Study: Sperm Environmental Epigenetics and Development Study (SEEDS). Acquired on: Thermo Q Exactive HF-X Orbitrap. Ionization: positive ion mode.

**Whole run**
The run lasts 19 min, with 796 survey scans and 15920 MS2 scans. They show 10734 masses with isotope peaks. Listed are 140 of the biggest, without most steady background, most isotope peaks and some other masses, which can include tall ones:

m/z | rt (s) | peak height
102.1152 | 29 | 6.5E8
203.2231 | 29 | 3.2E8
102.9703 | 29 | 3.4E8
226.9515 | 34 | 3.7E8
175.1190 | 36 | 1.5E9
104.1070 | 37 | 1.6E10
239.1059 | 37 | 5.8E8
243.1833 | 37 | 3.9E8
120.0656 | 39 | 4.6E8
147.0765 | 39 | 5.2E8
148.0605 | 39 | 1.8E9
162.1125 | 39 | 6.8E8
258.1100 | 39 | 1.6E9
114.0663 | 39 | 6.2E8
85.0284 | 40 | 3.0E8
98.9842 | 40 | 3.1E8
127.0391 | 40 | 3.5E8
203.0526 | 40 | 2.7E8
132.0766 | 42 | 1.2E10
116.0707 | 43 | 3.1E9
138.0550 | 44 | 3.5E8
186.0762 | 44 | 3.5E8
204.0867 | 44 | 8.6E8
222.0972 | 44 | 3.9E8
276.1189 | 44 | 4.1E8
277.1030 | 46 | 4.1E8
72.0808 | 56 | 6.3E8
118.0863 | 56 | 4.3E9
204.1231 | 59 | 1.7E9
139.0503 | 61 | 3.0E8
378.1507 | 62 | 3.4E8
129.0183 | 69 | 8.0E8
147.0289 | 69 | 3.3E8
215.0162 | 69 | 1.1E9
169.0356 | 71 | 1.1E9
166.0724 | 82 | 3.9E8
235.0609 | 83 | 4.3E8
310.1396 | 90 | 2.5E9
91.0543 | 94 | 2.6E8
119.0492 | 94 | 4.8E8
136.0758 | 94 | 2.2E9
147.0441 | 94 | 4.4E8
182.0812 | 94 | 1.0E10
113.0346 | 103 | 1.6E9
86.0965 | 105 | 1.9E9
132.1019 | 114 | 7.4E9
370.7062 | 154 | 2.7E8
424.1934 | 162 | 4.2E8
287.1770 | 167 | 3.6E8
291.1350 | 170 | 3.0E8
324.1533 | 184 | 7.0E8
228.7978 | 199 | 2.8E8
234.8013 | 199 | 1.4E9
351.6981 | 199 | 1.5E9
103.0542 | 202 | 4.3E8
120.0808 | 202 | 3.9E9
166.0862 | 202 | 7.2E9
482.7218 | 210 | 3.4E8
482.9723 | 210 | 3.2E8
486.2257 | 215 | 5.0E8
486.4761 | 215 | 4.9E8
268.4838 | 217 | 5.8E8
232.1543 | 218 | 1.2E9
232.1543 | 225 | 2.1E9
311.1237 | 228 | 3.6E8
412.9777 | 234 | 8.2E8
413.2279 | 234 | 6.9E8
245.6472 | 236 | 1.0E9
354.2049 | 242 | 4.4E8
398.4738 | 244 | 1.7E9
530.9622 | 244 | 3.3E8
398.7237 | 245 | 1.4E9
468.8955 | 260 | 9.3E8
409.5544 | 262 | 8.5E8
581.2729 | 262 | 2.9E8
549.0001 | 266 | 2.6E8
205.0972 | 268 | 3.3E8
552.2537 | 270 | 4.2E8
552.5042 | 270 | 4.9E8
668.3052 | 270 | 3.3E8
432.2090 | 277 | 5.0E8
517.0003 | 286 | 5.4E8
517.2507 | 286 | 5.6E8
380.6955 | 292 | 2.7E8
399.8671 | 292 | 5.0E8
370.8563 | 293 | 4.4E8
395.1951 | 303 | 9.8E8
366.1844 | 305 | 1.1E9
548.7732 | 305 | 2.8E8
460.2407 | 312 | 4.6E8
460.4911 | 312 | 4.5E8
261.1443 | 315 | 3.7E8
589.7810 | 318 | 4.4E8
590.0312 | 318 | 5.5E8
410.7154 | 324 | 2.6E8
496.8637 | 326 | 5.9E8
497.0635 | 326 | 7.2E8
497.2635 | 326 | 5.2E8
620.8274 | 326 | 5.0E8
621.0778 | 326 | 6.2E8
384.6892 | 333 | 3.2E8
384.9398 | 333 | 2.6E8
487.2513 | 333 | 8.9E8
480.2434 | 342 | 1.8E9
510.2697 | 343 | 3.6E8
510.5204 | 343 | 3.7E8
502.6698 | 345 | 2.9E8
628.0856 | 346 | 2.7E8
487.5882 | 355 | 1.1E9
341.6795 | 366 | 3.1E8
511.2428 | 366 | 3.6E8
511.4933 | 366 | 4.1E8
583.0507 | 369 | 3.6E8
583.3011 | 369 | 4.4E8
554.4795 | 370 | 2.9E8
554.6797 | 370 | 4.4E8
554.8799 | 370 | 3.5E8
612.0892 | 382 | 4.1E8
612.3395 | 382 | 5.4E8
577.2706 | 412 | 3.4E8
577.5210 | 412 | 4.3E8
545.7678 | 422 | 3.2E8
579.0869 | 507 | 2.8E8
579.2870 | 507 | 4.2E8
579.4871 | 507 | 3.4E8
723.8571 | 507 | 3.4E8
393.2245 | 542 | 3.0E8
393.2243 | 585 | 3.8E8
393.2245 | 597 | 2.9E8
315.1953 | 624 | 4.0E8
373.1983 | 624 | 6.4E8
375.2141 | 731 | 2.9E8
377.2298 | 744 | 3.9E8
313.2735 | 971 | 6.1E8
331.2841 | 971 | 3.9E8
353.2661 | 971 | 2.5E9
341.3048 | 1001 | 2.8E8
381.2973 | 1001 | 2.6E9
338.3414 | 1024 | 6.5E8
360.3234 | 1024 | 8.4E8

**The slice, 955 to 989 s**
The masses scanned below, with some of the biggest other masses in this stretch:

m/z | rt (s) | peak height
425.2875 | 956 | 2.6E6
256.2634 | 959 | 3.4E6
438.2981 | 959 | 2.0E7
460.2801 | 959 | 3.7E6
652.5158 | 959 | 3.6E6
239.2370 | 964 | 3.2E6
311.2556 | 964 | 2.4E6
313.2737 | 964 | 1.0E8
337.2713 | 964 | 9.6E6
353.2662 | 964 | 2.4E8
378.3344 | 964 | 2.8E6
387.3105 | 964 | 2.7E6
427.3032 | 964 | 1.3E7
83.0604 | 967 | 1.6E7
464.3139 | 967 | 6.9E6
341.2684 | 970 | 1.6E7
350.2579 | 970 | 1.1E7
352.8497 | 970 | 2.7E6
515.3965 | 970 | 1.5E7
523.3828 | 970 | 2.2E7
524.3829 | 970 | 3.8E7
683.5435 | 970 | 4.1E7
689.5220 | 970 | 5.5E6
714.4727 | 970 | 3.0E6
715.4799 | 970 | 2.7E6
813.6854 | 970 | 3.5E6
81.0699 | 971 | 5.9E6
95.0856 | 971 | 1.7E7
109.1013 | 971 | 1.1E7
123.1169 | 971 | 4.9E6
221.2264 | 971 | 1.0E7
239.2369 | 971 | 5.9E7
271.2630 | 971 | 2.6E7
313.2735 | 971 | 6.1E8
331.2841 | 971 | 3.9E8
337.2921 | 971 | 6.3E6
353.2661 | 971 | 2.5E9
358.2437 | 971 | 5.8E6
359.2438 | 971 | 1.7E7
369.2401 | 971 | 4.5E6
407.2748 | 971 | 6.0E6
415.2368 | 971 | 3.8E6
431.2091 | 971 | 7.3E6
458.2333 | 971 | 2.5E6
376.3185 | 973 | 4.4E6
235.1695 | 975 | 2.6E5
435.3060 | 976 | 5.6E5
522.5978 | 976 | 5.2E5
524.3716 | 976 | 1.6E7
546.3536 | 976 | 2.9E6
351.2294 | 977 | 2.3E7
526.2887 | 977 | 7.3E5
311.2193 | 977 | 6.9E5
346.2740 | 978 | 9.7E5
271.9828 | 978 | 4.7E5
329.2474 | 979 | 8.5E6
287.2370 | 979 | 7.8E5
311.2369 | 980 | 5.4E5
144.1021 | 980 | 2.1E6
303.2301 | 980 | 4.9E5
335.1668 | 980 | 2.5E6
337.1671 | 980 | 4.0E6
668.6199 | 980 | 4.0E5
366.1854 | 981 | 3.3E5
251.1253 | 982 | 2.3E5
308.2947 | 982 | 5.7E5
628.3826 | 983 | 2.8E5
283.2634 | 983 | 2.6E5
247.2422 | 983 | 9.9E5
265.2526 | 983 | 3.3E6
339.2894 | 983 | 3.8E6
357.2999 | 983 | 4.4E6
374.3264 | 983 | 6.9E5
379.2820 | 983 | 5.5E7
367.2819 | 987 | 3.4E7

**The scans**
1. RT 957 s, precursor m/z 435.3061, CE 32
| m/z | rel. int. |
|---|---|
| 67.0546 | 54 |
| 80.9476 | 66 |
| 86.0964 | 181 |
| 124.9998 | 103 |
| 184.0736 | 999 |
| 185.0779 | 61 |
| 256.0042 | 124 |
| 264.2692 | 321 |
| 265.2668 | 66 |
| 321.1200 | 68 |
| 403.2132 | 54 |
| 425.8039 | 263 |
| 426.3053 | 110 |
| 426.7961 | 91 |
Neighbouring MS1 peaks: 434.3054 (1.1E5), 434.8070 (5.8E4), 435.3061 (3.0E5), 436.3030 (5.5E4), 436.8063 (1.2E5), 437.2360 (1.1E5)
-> Fragments with one fitting formula: 86.0964 C5H12N+, 67.0546 C5H7+.

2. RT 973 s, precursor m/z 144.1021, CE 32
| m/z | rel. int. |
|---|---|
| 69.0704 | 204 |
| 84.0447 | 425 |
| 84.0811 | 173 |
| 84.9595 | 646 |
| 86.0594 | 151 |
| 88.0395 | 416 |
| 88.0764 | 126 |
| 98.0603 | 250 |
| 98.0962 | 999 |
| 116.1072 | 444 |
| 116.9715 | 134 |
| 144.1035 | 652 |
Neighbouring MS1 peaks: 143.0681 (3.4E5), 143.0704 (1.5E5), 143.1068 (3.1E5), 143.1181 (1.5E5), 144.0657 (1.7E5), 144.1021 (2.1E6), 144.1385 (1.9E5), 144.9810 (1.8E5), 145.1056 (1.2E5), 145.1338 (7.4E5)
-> Ion formula C7H14NO2+; adduct and structure open. Estimated probability 1.00.
Peak formulas, by exact mass:
- 144.1035 precursor
- 116.1072 C6H14NO+ (CO lost)
- 98.0962 C6H12N+ (CH2O2 lost)
- 98.0603 C5H8NO+ (C2H6O lost)
- 88.0764 C4H10NO+ (C3H4O lost)
- 88.0395 C3H6NO2+ (C4H8 lost)
- 86.0594 C4H8NO+ (C3H6O lost)
- 84.0811 C5H10N+ (C2H4O2 lost)
- 84.0447 C4H6NO+ (C3H8O lost)
- 69.0704 C5H9+ (C2H5NO2 lost)

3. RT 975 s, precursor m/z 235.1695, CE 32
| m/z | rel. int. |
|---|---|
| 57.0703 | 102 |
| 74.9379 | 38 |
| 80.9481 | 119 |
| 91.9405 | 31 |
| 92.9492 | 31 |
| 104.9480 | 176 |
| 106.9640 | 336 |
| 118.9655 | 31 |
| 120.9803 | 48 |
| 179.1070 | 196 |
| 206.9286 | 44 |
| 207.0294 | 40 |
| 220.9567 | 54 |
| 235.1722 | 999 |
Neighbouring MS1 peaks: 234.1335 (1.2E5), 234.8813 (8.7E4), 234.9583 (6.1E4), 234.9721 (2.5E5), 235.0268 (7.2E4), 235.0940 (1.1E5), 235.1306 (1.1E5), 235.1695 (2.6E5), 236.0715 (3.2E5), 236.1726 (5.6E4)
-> Losses from the precursor: C4H8 to 179.1070. Fragments with one fitting formula: 57.0703 C4H9+. The spectrum may be mixed.

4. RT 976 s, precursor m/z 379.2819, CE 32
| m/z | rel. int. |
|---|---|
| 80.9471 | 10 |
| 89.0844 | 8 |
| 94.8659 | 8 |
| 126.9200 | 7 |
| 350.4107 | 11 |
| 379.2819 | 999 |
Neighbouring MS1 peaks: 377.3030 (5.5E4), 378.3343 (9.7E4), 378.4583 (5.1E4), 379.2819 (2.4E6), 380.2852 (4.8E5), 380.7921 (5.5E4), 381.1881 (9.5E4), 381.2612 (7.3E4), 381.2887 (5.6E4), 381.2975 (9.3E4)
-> Ion formula C21H40NaO4+; adduct and structure open. Another ion of the same compound would help confirm this.

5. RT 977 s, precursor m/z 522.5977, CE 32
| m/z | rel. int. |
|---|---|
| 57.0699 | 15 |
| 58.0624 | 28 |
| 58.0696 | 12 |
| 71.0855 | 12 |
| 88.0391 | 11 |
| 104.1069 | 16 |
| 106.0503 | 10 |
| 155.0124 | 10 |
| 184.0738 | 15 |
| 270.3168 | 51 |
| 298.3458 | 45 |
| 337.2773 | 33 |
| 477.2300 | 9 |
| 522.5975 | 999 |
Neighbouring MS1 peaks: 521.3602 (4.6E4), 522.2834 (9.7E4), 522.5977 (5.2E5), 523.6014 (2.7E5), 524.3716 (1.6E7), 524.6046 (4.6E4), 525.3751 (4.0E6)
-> Ion formula probably C36H76N+.

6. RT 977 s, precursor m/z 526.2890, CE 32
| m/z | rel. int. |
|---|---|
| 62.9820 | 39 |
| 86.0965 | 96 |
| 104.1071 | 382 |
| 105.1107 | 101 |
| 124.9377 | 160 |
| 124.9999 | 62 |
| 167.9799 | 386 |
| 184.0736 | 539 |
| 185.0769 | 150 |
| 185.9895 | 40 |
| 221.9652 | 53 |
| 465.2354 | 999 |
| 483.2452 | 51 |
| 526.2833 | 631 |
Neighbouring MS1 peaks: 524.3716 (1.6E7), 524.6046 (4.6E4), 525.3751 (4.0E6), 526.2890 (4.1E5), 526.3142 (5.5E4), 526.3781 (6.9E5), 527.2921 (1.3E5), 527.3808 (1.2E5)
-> Fragments with one fitting formula: 104.1071 C5H14NO+, 86.0965 C5H12N+. Commonly read as 104.1071 (choline), though other structures fit. The spectrum may be mixed.

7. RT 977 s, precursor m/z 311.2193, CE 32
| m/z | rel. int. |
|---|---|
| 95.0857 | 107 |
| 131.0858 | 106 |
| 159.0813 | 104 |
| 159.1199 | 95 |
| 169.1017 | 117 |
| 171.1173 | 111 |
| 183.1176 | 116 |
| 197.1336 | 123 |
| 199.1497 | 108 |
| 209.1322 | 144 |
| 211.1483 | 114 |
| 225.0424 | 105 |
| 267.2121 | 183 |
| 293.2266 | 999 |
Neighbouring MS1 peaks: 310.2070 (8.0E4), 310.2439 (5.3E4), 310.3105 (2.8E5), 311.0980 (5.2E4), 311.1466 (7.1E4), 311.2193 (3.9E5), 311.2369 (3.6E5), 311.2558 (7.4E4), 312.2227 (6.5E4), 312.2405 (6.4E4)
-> Reads as siloxane background ion. A better scan would help confirm this. Estimated probability 0.93. The spectrum may be mixed.

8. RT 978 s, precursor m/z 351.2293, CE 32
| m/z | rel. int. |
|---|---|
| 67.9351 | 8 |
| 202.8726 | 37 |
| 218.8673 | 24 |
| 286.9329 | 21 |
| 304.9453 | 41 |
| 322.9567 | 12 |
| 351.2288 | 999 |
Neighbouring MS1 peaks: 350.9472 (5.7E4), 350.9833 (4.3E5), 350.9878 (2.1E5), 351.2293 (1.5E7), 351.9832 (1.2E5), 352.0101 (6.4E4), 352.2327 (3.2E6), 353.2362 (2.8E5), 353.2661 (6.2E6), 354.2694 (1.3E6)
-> Ion formula C22H32NaO2+; adduct and structure open. Another ion of the same compound would help confirm this.

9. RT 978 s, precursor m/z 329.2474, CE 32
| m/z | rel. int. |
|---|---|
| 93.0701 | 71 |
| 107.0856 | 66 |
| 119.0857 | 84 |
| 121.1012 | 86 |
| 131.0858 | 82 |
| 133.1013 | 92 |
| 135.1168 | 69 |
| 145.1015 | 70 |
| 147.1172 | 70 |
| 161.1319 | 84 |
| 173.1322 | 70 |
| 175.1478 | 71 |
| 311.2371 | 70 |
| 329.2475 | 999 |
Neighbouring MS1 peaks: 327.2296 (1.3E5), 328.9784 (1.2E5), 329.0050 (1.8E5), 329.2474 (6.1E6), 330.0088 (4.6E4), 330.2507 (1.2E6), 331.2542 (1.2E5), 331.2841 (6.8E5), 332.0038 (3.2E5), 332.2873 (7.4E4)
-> Ion formula C22H33O2+; adduct and structure open. Estimated probability 1.00. Class: Fatty Acyls.
Peak formulas, by exact mass:
- 329.2475 precursor
- 311.2371 C22H31O+ (H2O lost)
- 175.1478 C13H19+
- 173.1322 C13H17+
- 161.1319 C12H17+
- 147.1172 C11H15+
- 145.1015 C11H13+
- 135.1168 C10H15+
- 133.1013 C10H13+
- 131.0858 C10H11+
- 121.1012 C9H13+
- 119.0857 C9H11+
- 107.0856 C8H11+
- 93.0701 C7H9+

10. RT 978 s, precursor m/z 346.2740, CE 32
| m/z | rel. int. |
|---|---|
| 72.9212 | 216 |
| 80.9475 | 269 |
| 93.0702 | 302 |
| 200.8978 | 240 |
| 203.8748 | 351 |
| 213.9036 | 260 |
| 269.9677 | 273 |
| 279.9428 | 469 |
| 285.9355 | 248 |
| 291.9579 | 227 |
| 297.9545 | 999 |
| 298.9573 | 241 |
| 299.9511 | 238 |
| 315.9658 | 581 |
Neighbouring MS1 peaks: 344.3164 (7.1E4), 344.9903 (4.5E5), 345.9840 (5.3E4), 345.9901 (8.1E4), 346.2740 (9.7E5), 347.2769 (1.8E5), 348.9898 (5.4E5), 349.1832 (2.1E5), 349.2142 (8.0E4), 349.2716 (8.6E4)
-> Ion formula probably C22H36NO2+. A better scan would help confirm this. Much of the strong signal is not assigned to this ion.

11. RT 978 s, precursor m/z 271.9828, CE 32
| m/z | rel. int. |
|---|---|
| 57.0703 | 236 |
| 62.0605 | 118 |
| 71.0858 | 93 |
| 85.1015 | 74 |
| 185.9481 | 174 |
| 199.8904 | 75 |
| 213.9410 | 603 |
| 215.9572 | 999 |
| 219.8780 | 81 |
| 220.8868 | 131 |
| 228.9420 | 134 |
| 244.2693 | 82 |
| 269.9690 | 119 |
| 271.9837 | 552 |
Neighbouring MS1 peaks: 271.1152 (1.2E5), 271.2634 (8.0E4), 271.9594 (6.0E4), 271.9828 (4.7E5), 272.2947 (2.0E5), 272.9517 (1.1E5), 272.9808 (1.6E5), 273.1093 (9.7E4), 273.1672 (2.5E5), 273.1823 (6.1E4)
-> Reads as inorganic or metal-containing ion. Estimated probability 0.80.

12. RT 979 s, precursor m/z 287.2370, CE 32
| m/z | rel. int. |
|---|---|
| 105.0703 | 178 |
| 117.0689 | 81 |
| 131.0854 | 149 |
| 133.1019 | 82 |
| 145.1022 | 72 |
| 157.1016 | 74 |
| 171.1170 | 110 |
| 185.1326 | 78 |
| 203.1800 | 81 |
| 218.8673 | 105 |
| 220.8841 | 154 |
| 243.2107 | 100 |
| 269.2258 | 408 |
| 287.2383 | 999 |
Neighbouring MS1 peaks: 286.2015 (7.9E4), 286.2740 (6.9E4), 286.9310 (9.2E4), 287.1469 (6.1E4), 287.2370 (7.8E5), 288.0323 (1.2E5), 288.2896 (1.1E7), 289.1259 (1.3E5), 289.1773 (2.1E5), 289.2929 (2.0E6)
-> Ion formula C20H31O+; adduct and structure open. Estimated probability 1.00.
Peak formulas, by exact mass:
- 287.2383 precursor
- 269.2258 C20H29+ (H2O lost)
- 243.2107 C18H27+ (C2H4O lost)
- 203.1800 C15H23+ (C5H8O lost)
- 185.1326 C14H17+
- 171.1170 C13H15+
- 157.1016 C12H13+
- 145.1022 C11H13+
- 133.1019 C10H13+
- 131.0854 C10H11+
- 105.0703 C8H9+

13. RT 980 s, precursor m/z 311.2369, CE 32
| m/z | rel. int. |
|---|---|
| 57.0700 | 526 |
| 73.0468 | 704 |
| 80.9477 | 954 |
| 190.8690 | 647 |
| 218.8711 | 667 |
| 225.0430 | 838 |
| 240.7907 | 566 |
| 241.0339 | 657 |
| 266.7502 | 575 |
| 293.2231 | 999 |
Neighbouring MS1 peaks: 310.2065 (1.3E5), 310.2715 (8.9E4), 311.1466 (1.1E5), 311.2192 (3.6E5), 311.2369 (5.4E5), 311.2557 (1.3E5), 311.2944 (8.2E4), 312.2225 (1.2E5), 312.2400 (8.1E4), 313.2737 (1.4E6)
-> Ion formula probably C22H31O+. A better scan would help confirm this. The spectrum may be mixed.

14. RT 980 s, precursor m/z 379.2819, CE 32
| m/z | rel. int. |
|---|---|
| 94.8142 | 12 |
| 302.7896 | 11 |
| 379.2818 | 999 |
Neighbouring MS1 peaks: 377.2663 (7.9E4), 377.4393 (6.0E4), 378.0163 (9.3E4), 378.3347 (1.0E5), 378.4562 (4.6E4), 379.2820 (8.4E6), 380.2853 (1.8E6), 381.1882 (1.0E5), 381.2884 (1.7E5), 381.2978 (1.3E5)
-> Ion formula C21H40NaO4+; adduct and structure open. Another ion of the same compound would help confirm this.

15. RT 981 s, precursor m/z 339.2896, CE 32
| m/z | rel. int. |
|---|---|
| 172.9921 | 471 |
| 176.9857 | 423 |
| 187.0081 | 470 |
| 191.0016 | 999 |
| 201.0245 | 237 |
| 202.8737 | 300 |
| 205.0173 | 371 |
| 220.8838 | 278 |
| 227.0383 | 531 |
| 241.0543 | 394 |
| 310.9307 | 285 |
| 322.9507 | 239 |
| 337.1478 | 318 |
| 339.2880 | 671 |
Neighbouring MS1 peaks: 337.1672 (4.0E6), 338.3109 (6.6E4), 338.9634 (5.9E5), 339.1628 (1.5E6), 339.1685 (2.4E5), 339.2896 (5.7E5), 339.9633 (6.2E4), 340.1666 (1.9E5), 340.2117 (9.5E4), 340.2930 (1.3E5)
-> Ion formula C21H39O3+; adduct and structure open. A better scan would help confirm this. Much of the strong signal is not assigned to this ion. The spectrum may be mixed.

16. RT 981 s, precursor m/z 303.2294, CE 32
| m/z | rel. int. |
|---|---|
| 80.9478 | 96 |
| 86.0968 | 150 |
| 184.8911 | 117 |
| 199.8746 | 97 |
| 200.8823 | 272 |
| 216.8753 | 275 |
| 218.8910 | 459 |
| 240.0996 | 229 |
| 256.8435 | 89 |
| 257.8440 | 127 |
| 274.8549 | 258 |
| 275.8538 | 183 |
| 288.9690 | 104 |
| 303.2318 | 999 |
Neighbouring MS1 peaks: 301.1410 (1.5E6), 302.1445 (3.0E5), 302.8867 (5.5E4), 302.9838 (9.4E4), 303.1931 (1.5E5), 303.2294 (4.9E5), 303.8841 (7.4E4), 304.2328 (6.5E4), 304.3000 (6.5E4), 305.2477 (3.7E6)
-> Fragments with one fitting formula: 86.0968 C5H12N+.

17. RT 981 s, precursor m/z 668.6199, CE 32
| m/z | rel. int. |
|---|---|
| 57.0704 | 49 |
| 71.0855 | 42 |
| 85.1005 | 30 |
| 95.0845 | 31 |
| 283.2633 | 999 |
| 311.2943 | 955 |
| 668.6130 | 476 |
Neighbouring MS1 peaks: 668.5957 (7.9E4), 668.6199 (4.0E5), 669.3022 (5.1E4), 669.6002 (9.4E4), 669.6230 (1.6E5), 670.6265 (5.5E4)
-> Ion formula probably C41H82NO5+.
Peak formulas, by exact mass:
- 668.6130 precursor
- 311.2943 C20H39O2+
- 283.2633 C18H35O2+
- 71.0855 C5H11+
- 57.0704 C4H9+

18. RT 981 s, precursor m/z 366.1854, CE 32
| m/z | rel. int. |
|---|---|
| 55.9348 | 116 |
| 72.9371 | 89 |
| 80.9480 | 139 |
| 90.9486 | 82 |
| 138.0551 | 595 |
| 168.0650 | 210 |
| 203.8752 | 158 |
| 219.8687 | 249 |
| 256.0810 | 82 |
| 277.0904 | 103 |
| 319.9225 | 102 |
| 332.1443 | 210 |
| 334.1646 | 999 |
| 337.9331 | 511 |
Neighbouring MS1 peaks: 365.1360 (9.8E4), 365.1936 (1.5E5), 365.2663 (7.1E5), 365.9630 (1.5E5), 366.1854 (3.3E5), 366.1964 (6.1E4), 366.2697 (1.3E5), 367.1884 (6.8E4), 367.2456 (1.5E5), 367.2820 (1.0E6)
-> Likely iron adduct ion: FeC14H35N4OCl+. A better scan would help confirm this. Estimated probability 0.82. The spectrum may be mixed.

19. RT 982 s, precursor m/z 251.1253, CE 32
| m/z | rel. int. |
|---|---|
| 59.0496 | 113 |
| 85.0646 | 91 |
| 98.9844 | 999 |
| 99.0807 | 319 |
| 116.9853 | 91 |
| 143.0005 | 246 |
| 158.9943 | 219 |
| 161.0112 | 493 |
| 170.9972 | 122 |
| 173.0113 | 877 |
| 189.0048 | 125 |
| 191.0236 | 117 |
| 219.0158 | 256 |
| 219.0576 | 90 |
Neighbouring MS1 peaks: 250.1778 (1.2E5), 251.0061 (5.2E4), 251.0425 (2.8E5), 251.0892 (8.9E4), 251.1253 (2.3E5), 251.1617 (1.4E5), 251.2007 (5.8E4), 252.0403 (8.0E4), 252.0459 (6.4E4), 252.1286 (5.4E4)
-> Fragments with one fitting formula: 99.0807 C6H11O+, 85.0646 C5H9O+, 59.0496 C3H7O+. The spectrum may be mixed.

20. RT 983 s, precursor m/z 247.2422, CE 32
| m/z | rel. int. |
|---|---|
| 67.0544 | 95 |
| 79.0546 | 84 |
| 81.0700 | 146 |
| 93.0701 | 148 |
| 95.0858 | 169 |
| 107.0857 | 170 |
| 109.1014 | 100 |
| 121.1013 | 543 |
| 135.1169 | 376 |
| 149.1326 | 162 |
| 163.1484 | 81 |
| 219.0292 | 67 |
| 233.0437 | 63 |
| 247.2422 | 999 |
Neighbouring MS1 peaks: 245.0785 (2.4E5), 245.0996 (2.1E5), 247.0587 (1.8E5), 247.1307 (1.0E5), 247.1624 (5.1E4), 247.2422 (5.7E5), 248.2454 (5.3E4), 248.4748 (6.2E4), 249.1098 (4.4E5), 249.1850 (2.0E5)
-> Ion formula C18H31+; adduct and structure open. Estimated probability 1.00.
Peak formulas, by exact mass:
- 247.2422 precursor
- 163.1484 C12H19+ (C6H12 lost)
- 149.1326 C11H17+ (C7H14 lost)
- 135.1169 C10H15+
- 121.1013 C9H13+
- 109.1014 C8H13+
- 107.0857 C8H11+
- 95.0858 C7H11+
- 93.0701 C7H9+
- 81.0700 C6H9+
- 79.0546 C6H7+
- 67.0544 C5H7+

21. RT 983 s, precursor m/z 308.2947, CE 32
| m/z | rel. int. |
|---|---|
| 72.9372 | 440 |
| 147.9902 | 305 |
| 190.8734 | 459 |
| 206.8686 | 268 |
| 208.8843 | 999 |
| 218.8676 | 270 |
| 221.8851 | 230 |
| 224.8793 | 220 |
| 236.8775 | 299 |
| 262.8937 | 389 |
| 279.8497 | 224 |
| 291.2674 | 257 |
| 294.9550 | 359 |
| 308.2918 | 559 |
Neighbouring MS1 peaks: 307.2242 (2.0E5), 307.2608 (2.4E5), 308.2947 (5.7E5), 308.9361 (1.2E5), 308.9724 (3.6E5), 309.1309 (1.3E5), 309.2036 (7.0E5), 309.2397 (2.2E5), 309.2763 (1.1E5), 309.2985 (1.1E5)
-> Losses from the precursor: NH3 to 291.2674.

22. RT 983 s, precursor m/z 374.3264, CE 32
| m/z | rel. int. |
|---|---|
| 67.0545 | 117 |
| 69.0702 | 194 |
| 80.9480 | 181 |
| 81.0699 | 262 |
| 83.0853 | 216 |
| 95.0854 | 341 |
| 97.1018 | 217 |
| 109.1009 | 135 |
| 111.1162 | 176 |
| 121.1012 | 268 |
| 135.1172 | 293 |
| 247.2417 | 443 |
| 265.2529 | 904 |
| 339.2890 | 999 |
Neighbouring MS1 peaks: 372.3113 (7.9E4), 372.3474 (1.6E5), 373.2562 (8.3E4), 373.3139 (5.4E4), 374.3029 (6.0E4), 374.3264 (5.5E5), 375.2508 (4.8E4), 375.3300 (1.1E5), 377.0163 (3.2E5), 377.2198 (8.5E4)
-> Elutes with scan 4, and together they fit one molecule, C21H40O4, as [M+Na]+ there and [M+NH4]+ here. A weak lead: MG 18:1, C21H40O4, [M+NH4]+. Estimated probability 0.52.
Peak formulas, by exact mass:
- 339.2890 C21H39O3+ (H2O + NH3 lost)
- 265.2529 C18H33O+
- 247.2417 C18H31+
- 135.1172 C10H15+
- 121.1012 C9H13+
- 111.1162 C8H15+
- 109.1009 C8H13+
- 97.1018 C7H13+
- 95.0854 C7H11+
- 83.0853 C6H11+
- 81.0699 C6H9+
- 69.0702 C5H9+
- 67.0545 C5H7+

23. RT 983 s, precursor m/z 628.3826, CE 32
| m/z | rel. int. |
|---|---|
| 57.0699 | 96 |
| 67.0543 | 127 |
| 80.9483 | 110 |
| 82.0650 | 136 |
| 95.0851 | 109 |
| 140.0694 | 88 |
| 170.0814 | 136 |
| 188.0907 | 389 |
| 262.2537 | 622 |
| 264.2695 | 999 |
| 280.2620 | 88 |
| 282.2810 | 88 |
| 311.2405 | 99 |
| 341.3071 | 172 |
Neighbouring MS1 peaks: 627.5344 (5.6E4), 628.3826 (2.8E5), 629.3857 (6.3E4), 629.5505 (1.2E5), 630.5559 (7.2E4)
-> Fragments with one fitting formula: 170.0814 C8H12NO3+, 95.0851 C7H11+, 82.0650 C5H8N+, 67.0543 C5H7+, 57.0699 C4H9+.

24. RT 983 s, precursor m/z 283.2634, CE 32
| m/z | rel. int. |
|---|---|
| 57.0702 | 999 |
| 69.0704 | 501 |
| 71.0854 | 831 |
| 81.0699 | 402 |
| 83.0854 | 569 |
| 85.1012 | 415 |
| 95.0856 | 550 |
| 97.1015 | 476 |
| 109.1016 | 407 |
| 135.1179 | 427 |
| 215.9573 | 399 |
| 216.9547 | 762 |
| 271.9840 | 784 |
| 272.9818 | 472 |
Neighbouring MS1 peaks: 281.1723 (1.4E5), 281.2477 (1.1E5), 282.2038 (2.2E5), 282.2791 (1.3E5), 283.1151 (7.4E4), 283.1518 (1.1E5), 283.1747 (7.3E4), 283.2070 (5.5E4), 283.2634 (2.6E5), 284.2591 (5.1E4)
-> Ion formula C18H35O2+; adduct and structure open. Estimated probability 1.00.
Peak formulas, by exact mass:
- 135.1179 C10H15+
- 109.1016 C8H13+
- 97.1015 C7H13+
- 95.0856 C7H11+
- 85.1012 C6H13+
- 83.0854 C6H11+
- 81.0699 C6H9+
- 71.0854 C5H11+
- 69.0704 C5H9+
- 57.0702 C4H9+

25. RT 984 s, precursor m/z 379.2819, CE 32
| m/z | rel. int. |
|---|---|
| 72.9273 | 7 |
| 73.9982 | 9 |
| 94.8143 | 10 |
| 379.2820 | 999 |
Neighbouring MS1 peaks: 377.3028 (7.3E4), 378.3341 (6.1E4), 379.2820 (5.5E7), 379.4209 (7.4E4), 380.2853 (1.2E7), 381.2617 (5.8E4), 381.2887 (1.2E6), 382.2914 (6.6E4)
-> Elutes with scan 22, and the two masses fit one molecule, C21H40O4, as [M+NH4]+ there and [M+Na]+ here. The ion is then C21H40NaO4+.

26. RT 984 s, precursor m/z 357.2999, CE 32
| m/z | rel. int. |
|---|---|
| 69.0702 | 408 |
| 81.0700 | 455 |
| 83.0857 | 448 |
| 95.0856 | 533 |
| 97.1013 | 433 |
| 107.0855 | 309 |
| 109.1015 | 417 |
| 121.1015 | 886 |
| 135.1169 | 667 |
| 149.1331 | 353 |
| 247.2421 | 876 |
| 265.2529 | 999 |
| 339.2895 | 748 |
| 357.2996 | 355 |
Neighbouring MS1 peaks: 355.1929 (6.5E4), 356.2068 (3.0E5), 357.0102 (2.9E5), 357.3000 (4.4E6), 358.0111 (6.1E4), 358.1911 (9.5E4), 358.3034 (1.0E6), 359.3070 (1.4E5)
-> Appears at about the same time as scan 22, and the two masses fit one molecule, C21H40O4, as [M+NH4]+ there and [M+H]+ here. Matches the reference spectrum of MG 18:1: C21H40O4, ion [M+H]+.
Peak formulas, by exact mass:
- 357.2996 precursor
- 339.2895 C21H39O3+ (H2O lost)
- 265.2529 C18H33O+ (C3H8O3 lost)
- 247.2421 C18H31+
- 149.1331 C11H17+
- 135.1169 C10H15+
- 121.1015 C9H13+
- 109.1015 C8H13+
- 107.0855 C8H11+
- 97.1013 C7H13+
- 95.0856 C7H11+
- 83.0857 C6H11+
- 81.0700 C6H9+
- 69.0702 C5H9+

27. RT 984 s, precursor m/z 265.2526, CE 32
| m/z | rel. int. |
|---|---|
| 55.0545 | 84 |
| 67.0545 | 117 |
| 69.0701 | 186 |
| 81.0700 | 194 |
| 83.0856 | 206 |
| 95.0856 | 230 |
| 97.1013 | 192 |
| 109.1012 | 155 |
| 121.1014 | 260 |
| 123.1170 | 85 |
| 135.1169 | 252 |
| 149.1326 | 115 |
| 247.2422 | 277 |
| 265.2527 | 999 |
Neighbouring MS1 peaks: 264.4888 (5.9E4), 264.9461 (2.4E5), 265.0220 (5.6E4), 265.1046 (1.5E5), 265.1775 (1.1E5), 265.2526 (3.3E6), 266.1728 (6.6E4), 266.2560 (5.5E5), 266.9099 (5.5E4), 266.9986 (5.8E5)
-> Appears at about the same time as scan 26, which has this ion among its fragments, so it may be a piece formed before the scan. From this scan alone: Ion formula C18H33O+; adduct and structure open. Estimated probability 1.00.
Peak formulas, by exact mass:
- 265.2527 precursor
- 247.2422 C18H31+ (H2O lost)
- 149.1326 C11H17+
- 135.1169 C10H15+
- 123.1170 C9H15+
- 121.1014 C9H13+
- 109.1012 C8H13+
- 97.1013 C7H13+
- 95.0856 C7H11+
- 83.0856 C6H11+
- 81.0700 C6H9+
- 69.0701 C5H9+
- 67.0545 C5H7+
- 55.0545 C4H7+

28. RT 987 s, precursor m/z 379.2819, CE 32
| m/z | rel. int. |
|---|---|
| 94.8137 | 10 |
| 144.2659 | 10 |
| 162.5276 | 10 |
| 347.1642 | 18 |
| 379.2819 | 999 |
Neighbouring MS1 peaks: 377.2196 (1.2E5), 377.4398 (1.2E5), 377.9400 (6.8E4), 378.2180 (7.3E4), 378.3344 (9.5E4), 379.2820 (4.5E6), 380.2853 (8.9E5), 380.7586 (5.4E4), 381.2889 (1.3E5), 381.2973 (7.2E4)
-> Elutes with scan 26, and the two masses fit one molecule, C21H40O4, as [M+H]+ there and [M+Na]+ here. That would make the ion C21H40NaO4+.

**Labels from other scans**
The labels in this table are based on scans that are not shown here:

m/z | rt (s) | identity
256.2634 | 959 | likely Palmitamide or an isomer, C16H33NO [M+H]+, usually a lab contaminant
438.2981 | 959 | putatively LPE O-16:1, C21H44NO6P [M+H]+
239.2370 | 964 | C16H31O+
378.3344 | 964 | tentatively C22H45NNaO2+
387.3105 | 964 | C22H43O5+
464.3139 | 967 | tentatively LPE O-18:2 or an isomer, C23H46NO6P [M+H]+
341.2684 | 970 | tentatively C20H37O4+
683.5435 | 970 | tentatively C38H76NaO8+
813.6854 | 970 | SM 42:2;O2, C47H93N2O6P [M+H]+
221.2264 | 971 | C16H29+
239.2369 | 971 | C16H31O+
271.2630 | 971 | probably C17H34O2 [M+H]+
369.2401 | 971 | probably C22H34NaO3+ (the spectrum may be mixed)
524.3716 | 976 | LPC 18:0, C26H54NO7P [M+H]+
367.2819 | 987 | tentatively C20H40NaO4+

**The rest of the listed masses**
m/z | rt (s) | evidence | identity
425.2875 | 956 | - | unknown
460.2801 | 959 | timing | probably [M+Na]+ of the molecule that gives 438.2981 (putatively LPE O-16:1)
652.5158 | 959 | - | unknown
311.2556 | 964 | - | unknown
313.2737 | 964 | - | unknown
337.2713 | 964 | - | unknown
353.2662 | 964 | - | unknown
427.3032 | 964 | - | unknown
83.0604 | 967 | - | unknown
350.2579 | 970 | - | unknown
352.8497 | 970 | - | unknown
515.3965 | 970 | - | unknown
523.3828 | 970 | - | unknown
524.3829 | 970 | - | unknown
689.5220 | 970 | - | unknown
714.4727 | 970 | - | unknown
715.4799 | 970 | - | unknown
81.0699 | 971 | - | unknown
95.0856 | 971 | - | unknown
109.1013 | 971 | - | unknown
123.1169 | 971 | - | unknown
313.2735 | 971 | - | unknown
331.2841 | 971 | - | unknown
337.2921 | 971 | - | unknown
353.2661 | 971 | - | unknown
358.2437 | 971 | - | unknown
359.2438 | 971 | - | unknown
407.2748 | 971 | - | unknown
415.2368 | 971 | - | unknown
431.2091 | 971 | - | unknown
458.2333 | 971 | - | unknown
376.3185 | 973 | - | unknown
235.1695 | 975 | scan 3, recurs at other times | unknown (perhaps background, or a peak's tail)
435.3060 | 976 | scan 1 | unknown
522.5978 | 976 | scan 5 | tentatively C36H76N+
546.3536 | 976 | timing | probably [M+Na]+ of the molecule that gives 524.3716 (LPC 18:0)
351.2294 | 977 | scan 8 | probably C22H32NaO2+
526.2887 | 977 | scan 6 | unknown
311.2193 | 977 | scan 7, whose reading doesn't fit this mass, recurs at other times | unknown (perhaps background, or a peak's tail)
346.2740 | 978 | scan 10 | tentatively C22H36NO2+ (the spectrum may be mixed)
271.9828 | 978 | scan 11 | probably an inorganic or metal-containing ion
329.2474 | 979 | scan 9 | C22H33O2+
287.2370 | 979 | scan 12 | C20H31O+
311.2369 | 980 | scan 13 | tentatively C22H31O+ (the spectrum may be mixed)
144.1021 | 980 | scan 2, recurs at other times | C7H14NO2+ (perhaps background, or a peak's tail)
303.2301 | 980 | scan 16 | unknown
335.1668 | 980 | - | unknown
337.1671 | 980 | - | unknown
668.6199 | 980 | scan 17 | tentatively C41H82NO5+
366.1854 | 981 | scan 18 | probably an iron adduct ion
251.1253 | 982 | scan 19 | unknown
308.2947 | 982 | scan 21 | unknown
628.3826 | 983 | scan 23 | unknown
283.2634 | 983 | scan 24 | C18H35O2+
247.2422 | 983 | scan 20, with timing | C18H31+, probably an in-source fragment of the molecule that gives 357.2999 (putatively MG 18:1)
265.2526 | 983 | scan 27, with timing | C18H33O+, probably an in-source fragment of the molecule that gives 357.2999 (putatively MG 18:1)
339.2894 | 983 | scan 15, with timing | C21H39O3+, probably an in-source fragment of the molecule that gives 357.2999 (putatively MG 18:1)
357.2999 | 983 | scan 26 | putatively MG 18:1, C21H40O4 [M+H]+
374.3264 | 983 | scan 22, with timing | probably [M+NH4]+ of the molecule that gives 357.2999 (putatively MG 18:1)
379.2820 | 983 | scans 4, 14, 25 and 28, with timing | probably [M+Na]+ of the molecule that gives 357.2999 (putatively MG 18:1)

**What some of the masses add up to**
- At 959 s, 2 masses probably come from one molecule, putatively LPE O-16:1 (C21H44NO6P): 438.2981 [M+H]+ and 460.2801 [M+Na]+.
- At 976 s, 2 masses probably come from one molecule, LPC 18:0 (C26H54NO7P): 524.3716 [M+H]+ and 546.3536 [M+Na]+.
- At 983 s, 6 masses probably come from one molecule, putatively MG 18:1 (C21H40O4): 357.2999 [M+H]+, 379.2820 [M+Na]+, 374.3264 [M+NH4]+, 247.2422 fragment, 265.2526 fragment and 339.2894 fragment.